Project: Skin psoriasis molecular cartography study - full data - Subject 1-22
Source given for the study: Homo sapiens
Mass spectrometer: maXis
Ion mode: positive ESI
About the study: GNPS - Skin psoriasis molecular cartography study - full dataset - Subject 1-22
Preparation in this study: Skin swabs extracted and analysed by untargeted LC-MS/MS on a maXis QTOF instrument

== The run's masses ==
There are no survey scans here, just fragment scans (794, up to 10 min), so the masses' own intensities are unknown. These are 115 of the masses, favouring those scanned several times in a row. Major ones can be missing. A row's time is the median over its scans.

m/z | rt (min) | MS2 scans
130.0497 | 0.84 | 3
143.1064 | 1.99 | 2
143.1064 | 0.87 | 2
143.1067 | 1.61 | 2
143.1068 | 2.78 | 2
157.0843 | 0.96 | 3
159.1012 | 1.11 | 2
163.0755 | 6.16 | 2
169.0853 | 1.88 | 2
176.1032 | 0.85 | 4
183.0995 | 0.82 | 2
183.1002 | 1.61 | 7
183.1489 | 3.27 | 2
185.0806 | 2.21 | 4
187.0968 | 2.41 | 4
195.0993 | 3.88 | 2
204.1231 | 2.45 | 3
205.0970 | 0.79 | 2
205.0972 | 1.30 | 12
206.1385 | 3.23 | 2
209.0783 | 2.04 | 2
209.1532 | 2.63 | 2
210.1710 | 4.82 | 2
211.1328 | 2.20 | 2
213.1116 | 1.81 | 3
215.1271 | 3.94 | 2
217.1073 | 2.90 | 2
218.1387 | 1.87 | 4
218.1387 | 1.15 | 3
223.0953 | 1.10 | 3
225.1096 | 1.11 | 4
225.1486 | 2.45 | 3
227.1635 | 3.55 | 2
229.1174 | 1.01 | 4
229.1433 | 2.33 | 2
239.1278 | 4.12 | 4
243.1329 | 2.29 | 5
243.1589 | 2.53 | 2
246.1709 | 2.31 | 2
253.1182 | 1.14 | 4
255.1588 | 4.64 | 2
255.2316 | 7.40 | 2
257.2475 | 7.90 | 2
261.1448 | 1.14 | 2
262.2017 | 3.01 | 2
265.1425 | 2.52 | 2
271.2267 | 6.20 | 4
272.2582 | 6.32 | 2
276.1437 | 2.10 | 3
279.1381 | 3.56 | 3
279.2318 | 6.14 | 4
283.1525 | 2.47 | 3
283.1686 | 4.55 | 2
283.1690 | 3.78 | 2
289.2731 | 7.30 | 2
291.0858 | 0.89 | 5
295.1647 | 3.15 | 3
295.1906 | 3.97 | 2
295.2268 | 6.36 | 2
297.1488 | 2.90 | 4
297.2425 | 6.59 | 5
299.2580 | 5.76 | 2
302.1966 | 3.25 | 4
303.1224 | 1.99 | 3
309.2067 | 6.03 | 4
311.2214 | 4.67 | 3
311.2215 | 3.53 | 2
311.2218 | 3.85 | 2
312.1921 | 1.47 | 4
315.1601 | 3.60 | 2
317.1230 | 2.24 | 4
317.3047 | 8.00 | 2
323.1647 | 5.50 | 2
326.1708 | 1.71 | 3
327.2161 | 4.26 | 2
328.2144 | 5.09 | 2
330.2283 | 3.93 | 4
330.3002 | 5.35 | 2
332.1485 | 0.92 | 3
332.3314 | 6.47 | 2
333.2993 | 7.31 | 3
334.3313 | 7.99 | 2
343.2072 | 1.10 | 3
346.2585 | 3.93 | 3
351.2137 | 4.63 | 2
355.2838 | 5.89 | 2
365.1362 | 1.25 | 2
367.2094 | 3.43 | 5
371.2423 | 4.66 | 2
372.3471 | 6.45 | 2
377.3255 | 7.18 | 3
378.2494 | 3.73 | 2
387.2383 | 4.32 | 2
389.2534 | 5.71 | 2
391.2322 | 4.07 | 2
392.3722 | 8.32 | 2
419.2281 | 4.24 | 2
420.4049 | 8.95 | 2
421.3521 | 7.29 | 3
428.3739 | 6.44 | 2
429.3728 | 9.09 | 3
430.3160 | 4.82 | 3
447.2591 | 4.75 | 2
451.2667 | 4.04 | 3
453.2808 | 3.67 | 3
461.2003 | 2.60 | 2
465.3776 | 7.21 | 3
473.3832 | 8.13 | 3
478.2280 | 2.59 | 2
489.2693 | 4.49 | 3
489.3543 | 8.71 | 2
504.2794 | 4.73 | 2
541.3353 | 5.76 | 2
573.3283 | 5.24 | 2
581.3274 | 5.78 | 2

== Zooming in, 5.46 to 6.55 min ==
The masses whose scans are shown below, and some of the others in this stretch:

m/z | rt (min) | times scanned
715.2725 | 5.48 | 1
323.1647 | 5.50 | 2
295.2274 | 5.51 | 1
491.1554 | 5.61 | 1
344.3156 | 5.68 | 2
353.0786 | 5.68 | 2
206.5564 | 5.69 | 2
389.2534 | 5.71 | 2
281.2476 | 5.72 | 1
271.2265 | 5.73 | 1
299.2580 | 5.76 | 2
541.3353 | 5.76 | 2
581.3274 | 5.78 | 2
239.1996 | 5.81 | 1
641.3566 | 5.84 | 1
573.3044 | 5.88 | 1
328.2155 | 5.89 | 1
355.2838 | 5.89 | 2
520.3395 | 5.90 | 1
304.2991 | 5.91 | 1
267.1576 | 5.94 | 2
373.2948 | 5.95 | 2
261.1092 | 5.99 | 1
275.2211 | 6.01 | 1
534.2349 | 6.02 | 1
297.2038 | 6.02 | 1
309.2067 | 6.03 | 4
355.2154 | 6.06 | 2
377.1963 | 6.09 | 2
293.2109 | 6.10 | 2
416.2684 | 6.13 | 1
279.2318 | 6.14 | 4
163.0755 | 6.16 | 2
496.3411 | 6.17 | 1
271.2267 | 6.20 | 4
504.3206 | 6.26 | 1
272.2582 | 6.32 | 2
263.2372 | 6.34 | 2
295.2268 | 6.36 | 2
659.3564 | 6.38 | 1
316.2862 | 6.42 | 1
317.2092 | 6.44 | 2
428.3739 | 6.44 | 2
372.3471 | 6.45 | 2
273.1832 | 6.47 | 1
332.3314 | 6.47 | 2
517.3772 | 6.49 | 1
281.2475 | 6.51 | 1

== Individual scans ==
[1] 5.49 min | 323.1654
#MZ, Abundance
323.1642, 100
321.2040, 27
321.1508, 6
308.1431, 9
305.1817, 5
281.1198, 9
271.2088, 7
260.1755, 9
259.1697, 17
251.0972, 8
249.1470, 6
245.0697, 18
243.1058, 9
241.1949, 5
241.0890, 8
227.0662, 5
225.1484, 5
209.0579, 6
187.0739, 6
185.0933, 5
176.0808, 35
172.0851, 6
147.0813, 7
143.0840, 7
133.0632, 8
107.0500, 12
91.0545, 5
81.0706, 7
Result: Tentative composition C21H23O3+. A better scan would help confirm this.

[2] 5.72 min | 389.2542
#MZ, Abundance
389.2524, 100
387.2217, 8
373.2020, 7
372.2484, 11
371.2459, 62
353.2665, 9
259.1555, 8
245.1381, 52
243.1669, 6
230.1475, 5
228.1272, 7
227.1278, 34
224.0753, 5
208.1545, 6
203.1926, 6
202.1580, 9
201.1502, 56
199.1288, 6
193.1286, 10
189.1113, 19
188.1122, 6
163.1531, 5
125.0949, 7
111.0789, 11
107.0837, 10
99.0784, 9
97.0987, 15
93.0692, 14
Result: The ion is C20H37O7+. A better scan would help confirm this.

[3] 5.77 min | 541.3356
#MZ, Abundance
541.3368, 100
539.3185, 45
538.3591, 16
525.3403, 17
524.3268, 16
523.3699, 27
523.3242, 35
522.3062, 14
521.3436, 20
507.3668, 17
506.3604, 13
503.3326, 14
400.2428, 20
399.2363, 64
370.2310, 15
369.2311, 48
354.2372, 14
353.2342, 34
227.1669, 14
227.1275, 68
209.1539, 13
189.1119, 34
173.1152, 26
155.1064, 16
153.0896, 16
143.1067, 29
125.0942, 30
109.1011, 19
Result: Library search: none. Formula: undetermined. Neutral losses: H2O to 523.3242. Small ions: 109.1011 C8H13+.

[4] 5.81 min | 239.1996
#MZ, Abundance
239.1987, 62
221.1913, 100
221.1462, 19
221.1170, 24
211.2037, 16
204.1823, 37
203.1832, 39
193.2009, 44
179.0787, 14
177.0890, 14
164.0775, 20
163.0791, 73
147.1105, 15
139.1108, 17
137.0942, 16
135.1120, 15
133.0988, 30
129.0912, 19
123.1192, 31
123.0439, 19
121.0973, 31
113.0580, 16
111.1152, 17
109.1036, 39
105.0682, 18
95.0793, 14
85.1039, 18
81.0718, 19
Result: The ion is C15H27O2+. Much of the strong signal is not assigned to this ion.

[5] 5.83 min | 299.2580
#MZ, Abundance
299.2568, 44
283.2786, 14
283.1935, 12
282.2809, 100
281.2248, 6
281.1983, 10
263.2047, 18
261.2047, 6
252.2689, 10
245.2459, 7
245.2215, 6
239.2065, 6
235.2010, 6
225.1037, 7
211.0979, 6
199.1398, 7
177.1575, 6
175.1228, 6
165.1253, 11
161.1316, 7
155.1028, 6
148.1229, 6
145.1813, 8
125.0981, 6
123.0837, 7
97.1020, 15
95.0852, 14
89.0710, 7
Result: Tentative composition C18H35O3+. Much of the strong signal is not assigned to this ion.

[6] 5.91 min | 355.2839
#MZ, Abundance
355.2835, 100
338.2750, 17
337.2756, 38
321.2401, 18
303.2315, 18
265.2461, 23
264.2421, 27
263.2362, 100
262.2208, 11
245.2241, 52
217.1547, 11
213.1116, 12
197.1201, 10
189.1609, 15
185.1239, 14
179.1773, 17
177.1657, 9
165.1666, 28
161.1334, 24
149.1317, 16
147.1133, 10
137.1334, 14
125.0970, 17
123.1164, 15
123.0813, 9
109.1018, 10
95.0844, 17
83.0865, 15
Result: Tentatively the lipid MG 18:2 (C21H38O4, [M+H]+). Estimated probability 0.67.
Peaks: 83.0865 C6H11+; 95.0844 C7H11+; 109.1018 C8H13+; 123.0813 C8H11O+; 123.1164 C9H15+; 125.0970 C8H13O+; 137.1334 C10H17+; 149.1317 C11H17+; 161.1334 C12H17+; 213.1116 C11H17O4+; 263.2362 C18H31O+; 303.2315 C20H31O2+; 321.2401 C20H33O3+; 337.2756 C21H37O3+; 355.2835 precursor

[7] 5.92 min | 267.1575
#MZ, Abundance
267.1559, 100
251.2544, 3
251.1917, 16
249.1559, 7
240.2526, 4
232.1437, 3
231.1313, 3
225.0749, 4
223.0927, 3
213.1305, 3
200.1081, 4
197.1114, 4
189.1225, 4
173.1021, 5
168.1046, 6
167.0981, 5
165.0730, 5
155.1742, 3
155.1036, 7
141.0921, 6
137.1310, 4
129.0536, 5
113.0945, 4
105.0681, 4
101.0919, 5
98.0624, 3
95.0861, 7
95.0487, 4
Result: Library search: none. Formula: undetermined. Small ions: 141.0921 C8H13O2+, 95.0861 C7H11+.

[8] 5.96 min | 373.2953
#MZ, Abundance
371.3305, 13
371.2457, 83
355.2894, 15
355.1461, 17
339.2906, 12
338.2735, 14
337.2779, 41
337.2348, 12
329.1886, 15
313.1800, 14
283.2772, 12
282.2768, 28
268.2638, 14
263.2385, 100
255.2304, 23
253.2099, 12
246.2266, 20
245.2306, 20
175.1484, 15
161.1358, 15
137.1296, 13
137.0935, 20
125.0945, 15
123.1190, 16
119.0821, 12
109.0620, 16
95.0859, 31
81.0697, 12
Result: Tentative composition C21H41O5+. Much of the strong signal is not assigned to this ion.

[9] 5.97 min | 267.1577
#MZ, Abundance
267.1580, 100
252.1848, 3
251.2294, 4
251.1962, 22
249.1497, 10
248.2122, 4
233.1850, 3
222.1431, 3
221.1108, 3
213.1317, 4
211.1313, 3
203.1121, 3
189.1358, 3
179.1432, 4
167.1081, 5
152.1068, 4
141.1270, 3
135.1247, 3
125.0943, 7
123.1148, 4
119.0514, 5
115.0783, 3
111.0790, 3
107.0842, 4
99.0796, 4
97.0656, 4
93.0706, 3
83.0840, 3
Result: Tentative composition C15H23O4+. A better scan would help confirm this.

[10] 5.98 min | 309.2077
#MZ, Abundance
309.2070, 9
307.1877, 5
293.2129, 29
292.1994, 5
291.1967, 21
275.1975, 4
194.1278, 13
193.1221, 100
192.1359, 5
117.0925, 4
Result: Tentatively the lipid FA 18:4;O2 (C18H28O4, [M+H]+). Estimated probability 0.54.
Peaks: 193.1221 C12H17O2+; 291.1967 C18H27O3+; 309.2070 precursor

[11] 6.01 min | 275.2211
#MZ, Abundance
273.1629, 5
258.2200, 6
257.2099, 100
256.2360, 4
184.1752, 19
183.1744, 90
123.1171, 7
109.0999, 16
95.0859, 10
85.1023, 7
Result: Likely the lipid MG 12:0 (C15H30O4, [M+H]+). Estimated probability 0.89.
Peaks: 85.1023 C6H13+; 95.0859 C7H11+; 109.0999 C8H13+; 123.1171 C9H15+; 183.1744 C12H23O+; 257.2099 C15H29O3+

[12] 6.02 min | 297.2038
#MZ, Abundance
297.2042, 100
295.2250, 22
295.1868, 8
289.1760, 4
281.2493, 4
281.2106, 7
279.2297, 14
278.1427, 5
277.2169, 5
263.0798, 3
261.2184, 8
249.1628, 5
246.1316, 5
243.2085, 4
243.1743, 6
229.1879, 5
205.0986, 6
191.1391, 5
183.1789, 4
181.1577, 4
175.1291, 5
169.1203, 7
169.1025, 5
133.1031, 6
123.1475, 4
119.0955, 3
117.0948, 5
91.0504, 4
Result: Elutes with scan 11, and together they fit one molecule, C15H30O4, as [M+H]+ there and [M+Na]+ here. The ion is then C15H30NaO4+.

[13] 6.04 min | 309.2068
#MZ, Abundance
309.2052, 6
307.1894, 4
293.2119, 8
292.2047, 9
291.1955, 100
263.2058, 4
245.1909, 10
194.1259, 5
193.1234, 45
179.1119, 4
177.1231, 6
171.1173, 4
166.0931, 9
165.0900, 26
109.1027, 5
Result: Tentatively the lipid FA 18:4;O2 (C18H28O4, [M+H]+). Estimated probability 0.57.
Peaks: 165.0900 C10H13O2+; 193.1234 C12H17O2+; 245.1909 C17H25O+; 291.1955 C18H27O3+; 309.2052 precursor

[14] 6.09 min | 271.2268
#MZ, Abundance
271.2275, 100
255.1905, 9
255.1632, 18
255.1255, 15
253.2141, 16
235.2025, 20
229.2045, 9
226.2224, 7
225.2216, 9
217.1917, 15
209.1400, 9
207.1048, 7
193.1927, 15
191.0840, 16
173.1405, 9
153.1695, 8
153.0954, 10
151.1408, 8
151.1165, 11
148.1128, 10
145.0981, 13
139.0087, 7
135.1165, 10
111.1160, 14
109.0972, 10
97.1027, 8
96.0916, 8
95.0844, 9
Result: Tentative composition C16H31O3+.

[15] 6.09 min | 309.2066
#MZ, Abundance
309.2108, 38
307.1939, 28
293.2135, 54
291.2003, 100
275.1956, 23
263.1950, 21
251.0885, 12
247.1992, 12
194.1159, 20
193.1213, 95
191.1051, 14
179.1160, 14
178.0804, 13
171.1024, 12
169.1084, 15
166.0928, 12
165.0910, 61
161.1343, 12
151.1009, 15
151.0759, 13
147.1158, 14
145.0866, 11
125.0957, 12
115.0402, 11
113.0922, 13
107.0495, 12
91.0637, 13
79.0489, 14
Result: Tentative composition C18H29O4+.

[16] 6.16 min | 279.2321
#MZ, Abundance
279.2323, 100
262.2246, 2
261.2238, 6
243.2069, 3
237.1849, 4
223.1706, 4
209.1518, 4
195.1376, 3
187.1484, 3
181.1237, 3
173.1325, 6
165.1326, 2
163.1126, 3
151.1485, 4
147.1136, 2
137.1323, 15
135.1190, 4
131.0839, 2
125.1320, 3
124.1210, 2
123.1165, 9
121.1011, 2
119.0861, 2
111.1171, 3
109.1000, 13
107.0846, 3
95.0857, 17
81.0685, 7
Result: The ion is C18H31O2+. Estimated probability 1.00. Likely class: Fatty Acyls.
Peaks: 95.0857 C7H11+; 107.0846 C8H11+; 109.1000 C8H13+; 111.1171 C8H15+; 119.0861 C9H11+; 121.1011 C9H13+; 123.1165 C9H15+; 125.1320 C9H17+; 137.1323 C10H17+; 151.1485 C11H19+; 163.1126 C11H15O+; 195.1376 C12H19O2+; 209.1518 C13H21O2+; 223.1706 C14H23O2+; 237.1849 C15H25O2+; 279.2323 precursor

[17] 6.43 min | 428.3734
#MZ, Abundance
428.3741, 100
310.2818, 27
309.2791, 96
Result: [M]+ of C25H50NO4; a weak lead is CCCCCCCCC=CCCCCCCCC(=O)OCC[N+](C)(CCO)CCO or something close to it. Estimated probability 0.59.
Peaks: 309.2791 C20H37O2+; 428.3741 precursor

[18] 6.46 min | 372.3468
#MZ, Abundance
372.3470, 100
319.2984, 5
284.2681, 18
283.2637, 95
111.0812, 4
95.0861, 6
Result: [M]+ of C22H46NO3; probably 2-hexadecanoyloxyethyl-(2-hydroxyethyl)-dimethylazanium, CCCCCCCCCCCCCCCC(=O)OCC[N+](C)(C)CCO or a near isomer. Estimated probability 0.76.
Peaks: 95.0861 C7H11+; 111.0812 C7H11O+; 283.2637 C18H35O2+; 319.2984 C22H39O+; 372.3470 precursor

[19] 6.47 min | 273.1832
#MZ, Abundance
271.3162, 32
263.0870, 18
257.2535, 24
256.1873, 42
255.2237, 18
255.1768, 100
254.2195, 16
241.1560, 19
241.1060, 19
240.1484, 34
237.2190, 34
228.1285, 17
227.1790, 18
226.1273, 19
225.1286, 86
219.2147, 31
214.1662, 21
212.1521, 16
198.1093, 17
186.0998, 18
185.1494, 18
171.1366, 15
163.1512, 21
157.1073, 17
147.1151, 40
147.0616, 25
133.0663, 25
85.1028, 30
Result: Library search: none. Formula: undetermined. Neutral losses: CH4O to 241.1560, CH2O2 to 227.1790.

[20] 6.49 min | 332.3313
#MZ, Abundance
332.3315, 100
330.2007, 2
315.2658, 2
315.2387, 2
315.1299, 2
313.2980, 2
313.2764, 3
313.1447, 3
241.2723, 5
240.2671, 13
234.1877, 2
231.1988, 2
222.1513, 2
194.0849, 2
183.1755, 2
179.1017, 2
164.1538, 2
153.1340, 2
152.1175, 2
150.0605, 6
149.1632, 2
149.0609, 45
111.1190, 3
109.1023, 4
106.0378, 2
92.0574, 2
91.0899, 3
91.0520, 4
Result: Tentative composition C23H42N+.

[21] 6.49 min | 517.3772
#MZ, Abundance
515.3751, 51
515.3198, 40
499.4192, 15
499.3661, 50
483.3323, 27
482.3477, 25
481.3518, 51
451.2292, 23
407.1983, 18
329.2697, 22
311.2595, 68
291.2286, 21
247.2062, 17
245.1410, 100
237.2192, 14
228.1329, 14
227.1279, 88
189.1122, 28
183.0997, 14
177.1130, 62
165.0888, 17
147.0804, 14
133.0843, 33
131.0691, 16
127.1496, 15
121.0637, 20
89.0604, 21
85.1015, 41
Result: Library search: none. Formula: undetermined. Neutral losses: H2O to 499.3661. Small ions: 89.0604 C4H9O2+, 85.1015 C6H13+.

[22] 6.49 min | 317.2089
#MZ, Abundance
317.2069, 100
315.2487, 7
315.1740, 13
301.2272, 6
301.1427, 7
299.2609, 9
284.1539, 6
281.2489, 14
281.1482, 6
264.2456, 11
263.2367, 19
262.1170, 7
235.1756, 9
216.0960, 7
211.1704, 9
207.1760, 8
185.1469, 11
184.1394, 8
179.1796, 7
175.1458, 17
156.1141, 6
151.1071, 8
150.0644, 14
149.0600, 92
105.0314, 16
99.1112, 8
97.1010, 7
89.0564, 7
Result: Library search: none. Formula: undetermined. Small ions: 151.1071 C5H15N2O3+, 97.1010 C7H13+.

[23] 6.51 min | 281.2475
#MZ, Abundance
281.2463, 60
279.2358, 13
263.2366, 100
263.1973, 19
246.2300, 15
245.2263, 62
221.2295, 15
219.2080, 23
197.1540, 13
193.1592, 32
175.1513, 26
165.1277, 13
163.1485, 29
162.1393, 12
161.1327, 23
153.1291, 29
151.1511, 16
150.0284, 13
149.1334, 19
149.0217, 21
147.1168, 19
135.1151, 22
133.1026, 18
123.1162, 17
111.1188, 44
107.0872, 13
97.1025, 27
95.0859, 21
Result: The ion is C18H33O2+.

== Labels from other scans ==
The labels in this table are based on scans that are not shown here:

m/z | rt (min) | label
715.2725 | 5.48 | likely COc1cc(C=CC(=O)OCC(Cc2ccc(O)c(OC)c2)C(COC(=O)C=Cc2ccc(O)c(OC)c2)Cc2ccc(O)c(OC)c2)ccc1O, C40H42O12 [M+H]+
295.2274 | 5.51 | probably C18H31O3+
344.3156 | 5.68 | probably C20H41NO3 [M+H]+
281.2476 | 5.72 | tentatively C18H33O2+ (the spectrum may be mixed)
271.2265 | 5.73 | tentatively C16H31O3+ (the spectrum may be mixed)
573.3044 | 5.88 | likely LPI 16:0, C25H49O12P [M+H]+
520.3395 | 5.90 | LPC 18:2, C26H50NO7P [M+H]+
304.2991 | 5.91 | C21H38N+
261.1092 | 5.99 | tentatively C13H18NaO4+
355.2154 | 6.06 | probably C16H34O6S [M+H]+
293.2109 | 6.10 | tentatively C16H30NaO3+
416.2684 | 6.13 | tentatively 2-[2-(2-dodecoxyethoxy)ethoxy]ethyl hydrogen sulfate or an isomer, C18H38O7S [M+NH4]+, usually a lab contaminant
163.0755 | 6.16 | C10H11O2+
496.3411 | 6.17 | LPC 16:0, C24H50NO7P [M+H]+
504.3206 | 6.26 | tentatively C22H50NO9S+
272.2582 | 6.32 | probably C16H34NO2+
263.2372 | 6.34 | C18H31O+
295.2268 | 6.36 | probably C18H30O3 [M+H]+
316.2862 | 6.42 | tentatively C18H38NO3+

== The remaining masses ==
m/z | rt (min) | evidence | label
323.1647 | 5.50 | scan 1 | tentatively C21H23O3+
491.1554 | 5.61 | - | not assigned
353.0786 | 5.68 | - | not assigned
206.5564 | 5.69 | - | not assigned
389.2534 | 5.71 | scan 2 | probably C20H37O7+
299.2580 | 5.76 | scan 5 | tentatively C18H35O3+ (the spectrum may be mixed)
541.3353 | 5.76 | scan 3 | not assigned
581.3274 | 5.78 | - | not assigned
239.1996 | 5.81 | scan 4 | probably C15H27O2+ (the spectrum may be mixed)
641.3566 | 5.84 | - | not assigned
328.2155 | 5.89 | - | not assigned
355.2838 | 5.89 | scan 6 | tentatively MG 18:2, C21H38O4 [M+H]+
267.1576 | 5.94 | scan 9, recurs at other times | tentatively C15H23O4+ (perhaps background, or a peak's tail)
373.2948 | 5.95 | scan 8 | tentatively C21H41O5+ (the spectrum may be mixed)
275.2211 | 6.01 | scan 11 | likely MG 12:0, C15H30O4 [M+H]+
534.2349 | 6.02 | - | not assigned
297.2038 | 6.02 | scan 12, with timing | probably [M+Na]+ of the molecule that gives 275.2211 (likely MG 12:0)
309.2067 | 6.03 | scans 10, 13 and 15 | tentatively FA 18:4;O2, C18H28O4 [M+H]+
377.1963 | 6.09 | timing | probably [M+Na]+ of the molecule that gives 355.2154 (C16H34O6S)
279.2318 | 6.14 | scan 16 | C18H31O2+
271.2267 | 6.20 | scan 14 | tentatively C16H31O3+
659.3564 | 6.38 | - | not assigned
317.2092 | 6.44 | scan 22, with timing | probably [M+Na]+ of the molecule that gives 295.2268 (C18H30O3)
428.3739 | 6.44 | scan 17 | tentatively CCCCCCCCC=CCCCCCCCC(=O)OCC[N+](C)(CCO)CCO or an isomer, C25H50NO4 [M]+, usually a lab contaminant
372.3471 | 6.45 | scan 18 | likely 2-hexadecanoyloxyethyl-(2-hydroxyethyl)-dimethylazanium or an isomer, C22H46NO3 [M]+
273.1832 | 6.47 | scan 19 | not assigned
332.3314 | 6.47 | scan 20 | tentatively C23H42N+
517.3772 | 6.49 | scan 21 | not assigned
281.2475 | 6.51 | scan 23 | probably C18H33O2+

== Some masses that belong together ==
- At 6.01 min, 2 masses probably come from one molecule, likely MG 12:0 (C15H30O4): 275.2211 [M+H]+ and 297.2038 [M+Na]+.
- At 6.06 min, 2 masses probably come from one molecule, C16H34O6S: 355.2154 [M+H]+ and 377.1963 [M+Na]+.
- At 6.36 min, 2 masses probably come from one molecule, C18H30O3: 295.2268 [M+H]+ and 317.2092 [M+Na]+.